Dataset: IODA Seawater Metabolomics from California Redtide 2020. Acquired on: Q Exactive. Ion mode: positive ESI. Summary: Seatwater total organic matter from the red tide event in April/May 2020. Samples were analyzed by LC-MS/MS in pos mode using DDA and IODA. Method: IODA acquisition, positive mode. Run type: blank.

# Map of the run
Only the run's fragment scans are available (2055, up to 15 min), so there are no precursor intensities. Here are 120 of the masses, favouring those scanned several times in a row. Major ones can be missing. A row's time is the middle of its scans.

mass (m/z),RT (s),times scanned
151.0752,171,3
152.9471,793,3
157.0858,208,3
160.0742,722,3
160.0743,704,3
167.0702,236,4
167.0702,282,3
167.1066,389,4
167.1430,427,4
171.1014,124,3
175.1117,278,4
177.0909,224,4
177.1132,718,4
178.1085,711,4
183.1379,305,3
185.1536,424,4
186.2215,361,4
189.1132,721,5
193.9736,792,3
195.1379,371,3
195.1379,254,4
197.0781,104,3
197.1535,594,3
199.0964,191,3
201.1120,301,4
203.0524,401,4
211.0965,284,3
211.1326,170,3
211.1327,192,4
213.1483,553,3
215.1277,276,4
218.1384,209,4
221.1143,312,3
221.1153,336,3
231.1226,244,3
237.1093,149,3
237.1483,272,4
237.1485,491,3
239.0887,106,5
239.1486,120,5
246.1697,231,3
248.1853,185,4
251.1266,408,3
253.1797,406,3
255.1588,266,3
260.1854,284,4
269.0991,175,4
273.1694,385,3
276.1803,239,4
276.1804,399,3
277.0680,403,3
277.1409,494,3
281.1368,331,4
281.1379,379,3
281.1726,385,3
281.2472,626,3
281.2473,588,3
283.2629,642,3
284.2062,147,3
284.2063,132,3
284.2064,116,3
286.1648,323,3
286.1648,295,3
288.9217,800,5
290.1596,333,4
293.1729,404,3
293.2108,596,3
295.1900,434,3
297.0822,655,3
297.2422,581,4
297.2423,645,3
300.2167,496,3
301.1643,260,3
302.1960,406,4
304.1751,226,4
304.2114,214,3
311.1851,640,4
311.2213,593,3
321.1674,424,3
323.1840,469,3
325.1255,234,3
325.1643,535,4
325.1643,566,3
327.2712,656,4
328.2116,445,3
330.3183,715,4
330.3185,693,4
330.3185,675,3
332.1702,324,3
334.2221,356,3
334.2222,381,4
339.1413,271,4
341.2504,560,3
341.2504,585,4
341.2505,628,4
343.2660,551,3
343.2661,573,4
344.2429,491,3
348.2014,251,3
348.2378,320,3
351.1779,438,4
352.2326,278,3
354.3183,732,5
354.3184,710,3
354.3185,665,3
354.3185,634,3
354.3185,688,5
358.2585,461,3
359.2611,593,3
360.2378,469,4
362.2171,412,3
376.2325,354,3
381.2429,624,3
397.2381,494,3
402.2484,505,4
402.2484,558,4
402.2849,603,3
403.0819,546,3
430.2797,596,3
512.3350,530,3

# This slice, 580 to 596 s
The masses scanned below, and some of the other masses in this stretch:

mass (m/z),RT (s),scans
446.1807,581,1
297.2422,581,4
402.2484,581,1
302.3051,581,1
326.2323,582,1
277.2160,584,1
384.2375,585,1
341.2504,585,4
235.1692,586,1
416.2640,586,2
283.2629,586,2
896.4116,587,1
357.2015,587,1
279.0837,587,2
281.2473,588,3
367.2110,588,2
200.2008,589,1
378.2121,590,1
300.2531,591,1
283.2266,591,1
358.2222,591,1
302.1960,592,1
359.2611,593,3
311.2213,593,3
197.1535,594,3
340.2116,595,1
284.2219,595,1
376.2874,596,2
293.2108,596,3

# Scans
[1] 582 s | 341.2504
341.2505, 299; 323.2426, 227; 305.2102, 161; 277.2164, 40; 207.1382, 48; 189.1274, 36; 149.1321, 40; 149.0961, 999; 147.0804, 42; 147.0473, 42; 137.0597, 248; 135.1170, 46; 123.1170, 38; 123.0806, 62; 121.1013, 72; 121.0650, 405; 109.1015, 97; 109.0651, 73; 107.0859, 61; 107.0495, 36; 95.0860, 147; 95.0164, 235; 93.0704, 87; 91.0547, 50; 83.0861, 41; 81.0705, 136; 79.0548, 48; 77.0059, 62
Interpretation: Tentative formulas, best first: C20H37O2S+ 0.65. Under C20H37O2S+: fragments: 323.2426 C20H35OS+, 207.1382 C13H19O2+, 149.1321 C11H17+, 149.0961 C10H13O+, 147.0804 C10H11O+, 147.0473 C6H11O2S+, 137.0597 C8H9O2+, 135.1170 C10H15+, 121.0650 C8H9O+, 109.1015 C8H13+, 109.0651 C7H9O+, 107.0859 C8H11+, 95.0860 C7H11+, 95.0164 C2H7O2S+, 93.0704 C7H9+, 91.0547 C7H7+, 83.0861 C6H11+, 81.0705 C6H9+, 79.0548 C6H7+, 77.0059 C2H5OS+.

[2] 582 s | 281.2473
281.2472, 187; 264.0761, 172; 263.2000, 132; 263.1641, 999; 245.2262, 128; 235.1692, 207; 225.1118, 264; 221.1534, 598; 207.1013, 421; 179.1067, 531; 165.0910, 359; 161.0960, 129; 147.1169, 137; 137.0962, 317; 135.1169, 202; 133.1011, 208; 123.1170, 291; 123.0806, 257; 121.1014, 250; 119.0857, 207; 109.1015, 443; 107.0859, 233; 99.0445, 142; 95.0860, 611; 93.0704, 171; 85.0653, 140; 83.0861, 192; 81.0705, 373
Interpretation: Ion formula C18H33O2+; adduct and structure open.
Peak assignments: 81.0705 C6H9+; 83.0861 C6H11+; 85.0653 C5H9O+; 93.0704 C7H9+; 95.0860 C7H11+; 99.0445 C5H7O2+; 107.0859 C8H11+; 109.1015 C8H13+; 119.0857 C9H11+; 123.1170 C9H15+; 135.1169 C10H15+; 147.1169 C11H15+; 245.2262 C18H29+ (2 H2O lost); 281.2472 precursor

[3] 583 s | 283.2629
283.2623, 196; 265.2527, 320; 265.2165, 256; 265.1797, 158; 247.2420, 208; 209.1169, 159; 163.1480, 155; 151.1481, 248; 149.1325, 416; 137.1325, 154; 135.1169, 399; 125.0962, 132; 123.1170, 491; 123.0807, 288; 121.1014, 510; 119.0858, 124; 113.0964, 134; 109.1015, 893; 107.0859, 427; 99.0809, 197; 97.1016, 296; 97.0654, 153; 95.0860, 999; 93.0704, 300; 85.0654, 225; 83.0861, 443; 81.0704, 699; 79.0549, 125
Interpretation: [M+H]+ of C18H34O2. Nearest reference: FA 18:1; the fit is partial.
Peak assignments: 79.0549 C6H7+; 81.0704 C6H9+; 83.0861 C6H11+; 85.0654 C5H9O+; 93.0704 C7H9+; 95.0860 C7H11+; 97.0654 C6H9O+; 97.1016 C7H13+; 99.0809 C6H11O+; 107.0859 C8H11+; 109.1015 C8H13+; 113.0964 C7H13O+; 119.0858 C9H11+; 123.1170 C9H15+; 125.0962 C8H13O+; 135.1169 C10H15+; 137.1325 C10H17+; 149.1325 C11H17+; 151.1481 C11H19+; 247.2420 C18H31+ (2 H2O lost); 265.2527 C18H33O+ (H2O lost); 283.2623 precursor

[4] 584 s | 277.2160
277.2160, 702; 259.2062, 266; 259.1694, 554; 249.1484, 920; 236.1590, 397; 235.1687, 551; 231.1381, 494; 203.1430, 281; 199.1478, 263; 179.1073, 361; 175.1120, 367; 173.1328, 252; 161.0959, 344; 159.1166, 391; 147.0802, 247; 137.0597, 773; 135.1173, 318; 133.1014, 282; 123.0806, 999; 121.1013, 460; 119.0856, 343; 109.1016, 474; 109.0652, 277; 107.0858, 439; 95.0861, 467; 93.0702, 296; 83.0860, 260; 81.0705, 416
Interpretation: Ion formula C18H29O2+; adduct and structure open.
Peak assignments: 81.0705 C6H9+; 83.0860 C6H11+; 93.0702 C7H9+; 95.0861 C7H11+; 107.0858 C8H11+; 109.0652 C7H9O+; 109.1016 C8H13+; 119.0856 C9H11+; 135.1173 C10H15+; 137.0597 C8H9O2+; 147.0802 C10H11O+; 159.1166 C12H15+; 161.0959 C11H13O+; 173.1328 C13H17+; 175.1120 C12H15O+; 179.1073 C11H15O2+ (C7H14 lost); 199.1478 C15H19+; 203.1430 C14H19O+ (C4H10O lost); 259.2062 C18H27O+ (H2O lost); 277.2160 precursor

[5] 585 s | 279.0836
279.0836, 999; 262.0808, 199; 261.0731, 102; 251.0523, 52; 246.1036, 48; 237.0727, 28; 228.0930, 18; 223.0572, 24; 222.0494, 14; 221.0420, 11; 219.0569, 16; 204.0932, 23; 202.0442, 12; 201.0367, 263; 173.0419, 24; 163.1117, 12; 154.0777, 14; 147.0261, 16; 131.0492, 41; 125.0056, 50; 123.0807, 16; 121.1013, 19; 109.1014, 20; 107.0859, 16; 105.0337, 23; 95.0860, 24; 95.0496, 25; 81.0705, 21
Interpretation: Best ion formula, uncertain: C18H15OS+.
Peak assignments: 81.0705 C6H9+; 95.0496 C6H7O+; 105.0337 C7H5O+; 125.0056 C6H5OS+; 131.0492 C9H7O+; 147.0261 C9H7S+; 173.0419 C11H9S+; 201.0367 C12H9OS+ (C6H6 lost); 221.0420 C15H9S+ (C3H6O lost); 246.1036 C18H14O+•; 251.0523 C16H11OS+ (C2H4 lost); 261.0731 C18H13S+ (H2O lost); 262.0808 C18H14S+•; 279.0836 precursor

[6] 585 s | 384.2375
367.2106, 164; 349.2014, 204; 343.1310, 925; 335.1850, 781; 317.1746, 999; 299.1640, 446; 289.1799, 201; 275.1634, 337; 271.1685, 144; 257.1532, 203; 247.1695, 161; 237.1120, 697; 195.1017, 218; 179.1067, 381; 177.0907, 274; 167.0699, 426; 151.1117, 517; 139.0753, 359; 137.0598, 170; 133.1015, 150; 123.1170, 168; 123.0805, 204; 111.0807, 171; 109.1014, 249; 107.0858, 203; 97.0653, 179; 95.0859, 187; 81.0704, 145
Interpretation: Ion C20H34NO6+, likely [M+NH4]+ of C20H30O6; structure open.
Peak assignments: 81.0704 C6H9+; 95.0859 C7H11+; 97.0653 C6H9O+; 107.0858 C8H11+; 109.1014 C8H13+; 111.0807 C7H11O+; 123.1170 C9H15+; 137.0598 C8H9O2+; 139.0753 C8H11O2+; 151.1117 C10H15O+; 167.0699 C9H11O3+; 177.0907 C11H13O2+; 179.1067 C11H15O2+; 195.1017 C11H15O3+; 237.1120 C13H17O4+; 247.1695 C16H23O2+; 289.1799 C18H25O3+; 299.1640 C19H23O3+; 317.1746 C19H25O4+; 335.1850 C19H27O5+; 349.2014 C20H29O5+ (H2O + NH3 lost)

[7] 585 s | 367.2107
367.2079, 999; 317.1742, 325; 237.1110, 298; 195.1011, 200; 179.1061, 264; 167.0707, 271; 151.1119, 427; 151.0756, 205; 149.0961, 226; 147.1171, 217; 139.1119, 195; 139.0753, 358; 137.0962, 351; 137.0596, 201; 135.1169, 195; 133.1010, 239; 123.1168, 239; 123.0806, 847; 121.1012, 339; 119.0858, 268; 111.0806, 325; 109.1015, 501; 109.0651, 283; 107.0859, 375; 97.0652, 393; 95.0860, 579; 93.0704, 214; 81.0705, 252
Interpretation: Appears at about the same time as scan 6, and together they fit one molecule, C20H30O6, as [M+NH4]+ there and [M+H]+ here. Going by this scan only: Tentative formulas, best first: C20H31O6+ 0.89. Under C20H31O6+: fragment formulas: 167.0707 C9H11O3+, 151.1119 C10H15O+, 151.0756 C9H11O2+, 149.0961 C10H13O+, 147.1171 C11H15+, 139.1119 C9H15O+, 139.0753 C8H11O2+, 137.0596 C8H9O2+, 135.1169 C10H15+, 123.1168 C9H15+, 119.0858 C9H11+, 111.0806 C7H11O+, 109.1015 C8H13+, 109.0651 C7H9O+, 107.0859 C8H11+, 97.0652 C6H9O+, 95.0860 C7H11+, 93.0704 C7H9+, 81.0705 C6H9+.

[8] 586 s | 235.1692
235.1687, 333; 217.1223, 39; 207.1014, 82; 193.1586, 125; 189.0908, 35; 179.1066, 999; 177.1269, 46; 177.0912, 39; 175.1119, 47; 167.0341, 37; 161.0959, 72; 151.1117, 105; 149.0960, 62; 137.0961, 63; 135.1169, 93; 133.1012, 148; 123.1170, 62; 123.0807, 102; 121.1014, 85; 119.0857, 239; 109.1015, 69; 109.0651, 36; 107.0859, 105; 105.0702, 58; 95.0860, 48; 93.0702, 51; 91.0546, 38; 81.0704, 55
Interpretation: Ion formula C15H23O2+; adduct and structure open.
Peak assignments: 81.0704 C6H9+; 93.0702 C7H9+; 95.0860 C7H11+; 105.0702 C8H9+; 107.0859 C8H11+; 109.1015 C8H13+; 119.0857 C9H11+; 123.1170 C9H15+; 135.1169 C10H15+; 149.0960 C10H13O+ (C5H10O lost); 151.1117 C10H15O+ (C5H8O lost); 161.0959 C11H13O+ (C4H10O lost); 175.1119 C12H15O+ (C3H8O lost); 179.1066 C11H15O2+ (C4H8 lost); 193.1586 C13H21O+ (C2H2O lost); 235.1687 precursor

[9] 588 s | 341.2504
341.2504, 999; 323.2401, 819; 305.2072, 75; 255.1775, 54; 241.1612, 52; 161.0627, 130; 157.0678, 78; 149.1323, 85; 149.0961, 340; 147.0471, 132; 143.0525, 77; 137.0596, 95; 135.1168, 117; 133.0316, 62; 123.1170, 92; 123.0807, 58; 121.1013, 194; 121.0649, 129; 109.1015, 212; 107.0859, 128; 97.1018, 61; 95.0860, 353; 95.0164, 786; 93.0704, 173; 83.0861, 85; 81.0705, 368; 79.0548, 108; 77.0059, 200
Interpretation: Tentative formulas, best first: C20H37O2S+ 0.73. Under C20H37O2S+: assigned product ions: 323.2401 C20H35OS+, 255.1775 C15H27OS+, 161.0627 C7H13O2S+, 157.0678 C8H13OS+, 149.1323 C11H17+, 149.0961 C10H13O+, 147.0471 C6H11O2S+, 143.0525 C7H11OS+, 137.0596 C8H9O2+, 135.1168 C10H15+, 133.0316 C5H9O2S+, 123.1170 C9H15+, 121.0649 C8H9O+, 109.1015 C8H13+, 107.0859 C8H11+, 97.1018 C7H13+, 95.0860 C7H11+, 95.0164 C2H7O2S+, 93.0704 C7H9+, 83.0861 C6H11+, 81.0705 C6H9+, 79.0548 C6H7+, 77.0059 C2H5OS+. Mass differences fit H2O to 323.2401.

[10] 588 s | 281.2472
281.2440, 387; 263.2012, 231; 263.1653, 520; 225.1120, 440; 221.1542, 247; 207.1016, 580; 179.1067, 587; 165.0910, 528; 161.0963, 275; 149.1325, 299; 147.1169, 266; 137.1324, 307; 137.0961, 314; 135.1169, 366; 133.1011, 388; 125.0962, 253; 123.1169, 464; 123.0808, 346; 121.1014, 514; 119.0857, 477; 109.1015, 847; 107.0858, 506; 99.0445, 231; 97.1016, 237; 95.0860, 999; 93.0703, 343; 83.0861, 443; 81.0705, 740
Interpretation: Ion formula C18H33O2+; adduct and structure open.
Peak assignments: 81.0705 C6H9+; 83.0861 C6H11+; 93.0703 C7H9+; 95.0860 C7H11+; 97.1016 C7H13+; 99.0445 C5H7O2+; 107.0858 C8H11+; 109.1015 C8H13+; 119.0857 C9H11+; 123.1169 C9H15+; 125.0962 C8H13O+; 135.1169 C10H15+; 137.1324 C10H17+; 147.1169 C11H15+; 149.1325 C11H17+

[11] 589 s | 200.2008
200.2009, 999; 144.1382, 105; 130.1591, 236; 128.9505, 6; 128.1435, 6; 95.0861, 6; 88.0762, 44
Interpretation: Ion C12H26NO+, likely [M+H]+ of C12H25NO; structure open.
Structure candidates for C12H25NO [M+H]+, most likely first: N,N-dibutylbutanamide, CCCCN(CCCC)C(=O)CCC, p=28%; N,N-dibutyl-2-methylpropanamide, CCCCN(CCCC)C(=O)C(C)C, p=14%; none of these, p=58%
Peak assignments: 88.0762 C4H10NO+; 130.1591 C8H20N+ (C4H6O lost); 144.1382 C8H18NO+ (C4H8 lost); 200.2009 precursor

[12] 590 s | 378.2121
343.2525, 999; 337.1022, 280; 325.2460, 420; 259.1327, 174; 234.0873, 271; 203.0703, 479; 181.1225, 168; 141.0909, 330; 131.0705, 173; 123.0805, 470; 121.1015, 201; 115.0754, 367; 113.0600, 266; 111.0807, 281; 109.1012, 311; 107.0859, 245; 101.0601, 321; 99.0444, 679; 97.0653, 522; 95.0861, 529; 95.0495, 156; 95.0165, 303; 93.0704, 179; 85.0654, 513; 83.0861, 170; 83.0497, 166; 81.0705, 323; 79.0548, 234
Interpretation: Low-mass fragments fit 131.0705 C6H11O3+, 113.0600 C6H9O2+, 111.0807 C7H11O+, 109.1012 C8H13+, 107.0859 C8H11+, 101.0601 C5H9O2+, 99.0444 C5H7O2+, 97.0653 C6H9O+, 95.0861 C7H11+, 95.0495 C6H7O+, 93.0704 C7H9+, 85.0654 C5H9O+, 83.0861 C6H11+, 83.0497 C5H7O+, 81.0705 C6H9+, 79.0548 C6H7+.

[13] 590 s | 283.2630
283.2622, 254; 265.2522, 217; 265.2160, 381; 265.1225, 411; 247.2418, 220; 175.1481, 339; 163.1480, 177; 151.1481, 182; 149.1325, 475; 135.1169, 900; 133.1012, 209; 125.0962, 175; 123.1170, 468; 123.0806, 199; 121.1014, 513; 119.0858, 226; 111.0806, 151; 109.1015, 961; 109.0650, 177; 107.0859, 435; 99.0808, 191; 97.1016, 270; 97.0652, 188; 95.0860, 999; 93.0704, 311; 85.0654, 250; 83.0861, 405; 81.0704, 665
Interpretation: Tentative: FA 18:1 (C18H34O2, [M+H]+). The chain is known only by its carbons and double bonds.
Peak assignments: 81.0704 C6H9+; 83.0861 C6H11+; 85.0654 C5H9O+; 93.0704 C7H9+; 95.0860 C7H11+; 97.0652 C6H9O+; 97.1016 C7H13+; 99.0808 C6H11O+; 107.0859 C8H11+; 109.1015 C8H13+; 111.0806 C7H11O+; 119.0858 C9H11+; 123.1170 C9H15+; 125.0962 C8H13O+; 135.1169 C10H15+; 149.1325 C11H17+; 151.1481 C11H19+; 247.2418 C18H31+ (2 H2O lost); 283.2622 precursor

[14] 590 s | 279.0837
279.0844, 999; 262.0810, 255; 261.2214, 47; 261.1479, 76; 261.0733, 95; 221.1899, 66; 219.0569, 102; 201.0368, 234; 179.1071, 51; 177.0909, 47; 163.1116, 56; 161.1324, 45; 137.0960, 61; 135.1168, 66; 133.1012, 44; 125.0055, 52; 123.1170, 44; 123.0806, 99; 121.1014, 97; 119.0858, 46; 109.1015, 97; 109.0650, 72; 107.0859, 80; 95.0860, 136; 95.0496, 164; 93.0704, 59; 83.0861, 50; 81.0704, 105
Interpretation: Best ion formula, uncertain: C12H16NaO6+.
Peak assignments: 81.0704 C6H9+; 83.0861 C6H11+; 93.0704 C7H9+; 95.0496 C6H7O+; 95.0860 C7H11+; 107.0859 C8H11+; 109.0650 C7H9O+; 109.1015 C8H13+; 119.0858 C9H11+; 123.1170 C9H15+; 177.0909 C11H13O2+; 201.0368 C6H10NaO6+ (C6H6 lost); 261.0733 C12H14NaO5+ (H2O lost); 262.0810 C12H15NaO5+•; 279.0844 precursor

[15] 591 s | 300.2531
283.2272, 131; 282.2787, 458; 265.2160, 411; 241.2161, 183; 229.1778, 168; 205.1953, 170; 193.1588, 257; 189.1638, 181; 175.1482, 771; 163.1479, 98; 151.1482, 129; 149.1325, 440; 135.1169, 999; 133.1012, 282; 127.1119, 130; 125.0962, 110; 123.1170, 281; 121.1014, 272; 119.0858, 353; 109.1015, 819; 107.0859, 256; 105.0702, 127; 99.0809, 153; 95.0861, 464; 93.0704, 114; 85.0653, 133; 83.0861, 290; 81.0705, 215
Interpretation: Ion formula C17H34NO3+; adduct and structure open.
Peak assignments: 81.0705 C6H9+; 83.0861 C6H11+; 85.0653 C5H9O+; 93.0704 C7H9+; 95.0861 C7H11+; 99.0809 C6H11O+; 105.0702 C8H9+; 107.0859 C8H11+; 109.1015 C8H13+; 119.0858 C9H11+; 123.1170 C9H15+; 125.0962 C8H13O+; 127.1119 C8H15O+; 135.1169 C10H15+; 149.1325 C11H17+; 151.1482 C11H19+; 163.1479 C12H19+; 189.1638 C14H21+; 205.1953 C15H25+; 241.2161 C15H29O2+ (C2H5NO lost); 265.2160 C17H29O2+ (H2O + NH3 lost); 283.2272 C17H31O3+ (NH3 lost)

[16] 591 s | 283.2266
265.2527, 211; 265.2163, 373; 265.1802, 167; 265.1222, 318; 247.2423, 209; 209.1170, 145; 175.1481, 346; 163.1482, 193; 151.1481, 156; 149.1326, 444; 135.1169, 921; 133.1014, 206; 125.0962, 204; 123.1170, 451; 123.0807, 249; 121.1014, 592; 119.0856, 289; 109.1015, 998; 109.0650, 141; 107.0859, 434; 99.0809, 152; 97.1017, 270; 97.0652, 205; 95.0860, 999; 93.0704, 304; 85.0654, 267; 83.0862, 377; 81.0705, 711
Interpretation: Ion formula C17H31O3+; adduct and structure open.
Peak assignments: 81.0705 C6H9+; 83.0862 C6H11+; 85.0654 C5H9O+; 93.0704 C7H9+; 95.0860 C7H11+; 97.0652 C6H9O+; 97.1017 C7H13+; 99.0809 C6H11O+; 107.0859 C8H11+; 109.0650 C7H9O+; 109.1015 C8H13+; 119.0856 C9H11+; 123.1170 C9H15+; 125.0962 C8H13O+; 135.1169 C10H15+; 149.1326 C11H17+; 151.1481 C11H19+; 163.1482 C12H19+; 265.2163 C17H29O2+ (H2O lost)

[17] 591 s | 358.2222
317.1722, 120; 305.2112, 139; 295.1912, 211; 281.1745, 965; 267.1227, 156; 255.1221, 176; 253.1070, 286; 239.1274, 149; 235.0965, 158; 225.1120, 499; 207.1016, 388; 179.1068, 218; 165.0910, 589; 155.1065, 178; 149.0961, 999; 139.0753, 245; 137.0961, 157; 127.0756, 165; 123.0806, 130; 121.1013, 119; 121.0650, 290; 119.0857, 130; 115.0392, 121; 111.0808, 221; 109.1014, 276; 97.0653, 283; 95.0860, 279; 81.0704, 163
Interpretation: Ion C18H32NO6+, likely [M+NH4]+ of C18H28O6; structure open.
Peak assignments: 81.0704 C6H9+; 95.0860 C7H11+; 97.0653 C6H9O+; 109.1014 C8H13+; 111.0808 C7H11O+; 115.0392 C5H7O3+; 119.0857 C9H11+; 121.0650 C8H9O+; 127.0756 C7H11O2+; 139.0753 C8H11O2+; 149.0961 C10H13O+; 155.1065 C9H15O2+; 165.0910 C10H13O2+; 179.1068 C11H15O2+; 225.1120 C12H17O4+; 281.1745 C16H25O4+ (C2H7NO2 lost); 295.1912 C17H27O4+ (CH5NO2 lost)

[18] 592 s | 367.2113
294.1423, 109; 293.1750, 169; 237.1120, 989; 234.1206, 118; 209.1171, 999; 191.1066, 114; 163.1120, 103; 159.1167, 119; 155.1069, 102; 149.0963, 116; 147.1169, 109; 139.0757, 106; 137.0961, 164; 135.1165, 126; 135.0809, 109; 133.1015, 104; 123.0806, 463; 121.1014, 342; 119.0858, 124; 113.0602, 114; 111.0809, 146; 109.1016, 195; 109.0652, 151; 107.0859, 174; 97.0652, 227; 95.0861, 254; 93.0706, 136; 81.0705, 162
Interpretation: Comes out with scan 6, and together they fit one molecule, C20H30O6, as [M+NH4]+ there and [M+H]+ here. From this scan alone: Tentative formulas, best first: C20H31O6+ 0.84. Under C20H31O6+: assigned ions: 293.1750 C17H25O4+, 237.1120 C13H17O4+, 209.1171 C12H17O3+, 191.1066 C12H15O2+, 163.1120 C11H15O+, 159.1167 C12H15+, 155.1069 C9H15O2+, 149.0963 C10H13O+, 147.1169 C11H15+, 139.0757 C8H11O2+, 135.1165 C10H15+, 119.0858 C9H11+, 113.0602 C6H9O2+, 111.0809 C7H11O+, 109.1016 C8H13+, 109.0652 C7H9O+, 107.0859 C8H11+, 97.0652 C6H9O+, 95.0861 C7H11+, 93.0706 C7H9+, 81.0705 C6H9+.

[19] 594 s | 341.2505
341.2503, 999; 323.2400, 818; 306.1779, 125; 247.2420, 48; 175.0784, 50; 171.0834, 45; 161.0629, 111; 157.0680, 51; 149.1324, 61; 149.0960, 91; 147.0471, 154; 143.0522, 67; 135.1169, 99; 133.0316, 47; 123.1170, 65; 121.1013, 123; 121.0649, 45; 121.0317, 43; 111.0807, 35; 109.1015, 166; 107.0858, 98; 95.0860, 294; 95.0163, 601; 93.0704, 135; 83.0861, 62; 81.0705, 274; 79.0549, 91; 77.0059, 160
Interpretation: Tentative formulas, best first: C20H37O2S+ 0.21. Mass differences fit H2O to 323.2400. Low-mass fragments fit 149.1324 C11H17+, 135.1169 C10H15+, 123.1170 C9H15+, 109.1015 C8H13+, 107.0858 C8H11+, 95.0860 C7H11+, 93.0704 C7H9+, 83.0861 C6H11+, 81.0705 C6H9+, 79.0549 C6H7+.

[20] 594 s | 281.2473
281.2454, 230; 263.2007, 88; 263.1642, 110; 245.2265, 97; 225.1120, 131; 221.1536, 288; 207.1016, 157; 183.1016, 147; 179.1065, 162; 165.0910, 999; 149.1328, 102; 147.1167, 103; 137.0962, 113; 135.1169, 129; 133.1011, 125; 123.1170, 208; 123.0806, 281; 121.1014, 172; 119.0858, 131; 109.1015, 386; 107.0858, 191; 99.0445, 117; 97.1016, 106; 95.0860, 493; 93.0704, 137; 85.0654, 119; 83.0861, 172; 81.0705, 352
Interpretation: Ion formula C18H33O2+; adduct and structure open.
Peak assignments: 81.0705 C6H9+; 83.0861 C6H11+; 85.0654 C5H9O+; 93.0704 C7H9+; 95.0860 C7H11+; 97.1016 C7H13+; 99.0445 C5H7O2+; 107.0858 C8H11+; 109.1015 C8H13+; 119.0858 C9H11+; 123.1170 C9H15+; 135.1169 C10H15+; 147.1167 C11H15+; 149.1328 C11H17+; 245.2265 C18H29+ (2 H2O lost); 281.2454 precursor

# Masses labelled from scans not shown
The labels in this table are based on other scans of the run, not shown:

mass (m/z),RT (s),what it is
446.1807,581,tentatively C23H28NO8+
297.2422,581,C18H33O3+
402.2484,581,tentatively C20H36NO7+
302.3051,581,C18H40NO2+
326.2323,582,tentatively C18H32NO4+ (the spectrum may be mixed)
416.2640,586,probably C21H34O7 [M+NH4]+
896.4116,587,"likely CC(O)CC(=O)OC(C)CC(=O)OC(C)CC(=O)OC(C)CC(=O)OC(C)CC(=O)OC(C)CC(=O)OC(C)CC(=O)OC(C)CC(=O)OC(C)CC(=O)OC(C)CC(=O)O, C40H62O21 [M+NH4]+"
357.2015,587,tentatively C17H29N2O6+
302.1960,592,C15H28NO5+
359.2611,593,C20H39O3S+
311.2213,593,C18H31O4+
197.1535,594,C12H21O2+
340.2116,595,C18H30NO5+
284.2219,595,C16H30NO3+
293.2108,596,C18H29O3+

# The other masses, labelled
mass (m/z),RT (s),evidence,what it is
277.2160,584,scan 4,C18H29O2+
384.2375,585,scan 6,probably C20H30O6 [M+NH4]+
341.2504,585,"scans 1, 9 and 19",not assigned
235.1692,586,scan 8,C15H23O2+
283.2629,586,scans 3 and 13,"tentatively FA 18:1 or an isomer, C18H34O2 [M+H]+"
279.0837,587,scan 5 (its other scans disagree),tentatively C18H15OS+
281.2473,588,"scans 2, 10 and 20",C18H33O2+
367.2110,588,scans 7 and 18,not assigned
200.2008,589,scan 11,probably C12H25NO [M+H]+
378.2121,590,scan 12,not assigned
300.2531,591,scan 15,C17H34NO3+
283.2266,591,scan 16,C17H31O3+
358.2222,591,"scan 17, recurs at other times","probably C18H28O6 [M+NH4]+ (perhaps background, or a peak's tail)"
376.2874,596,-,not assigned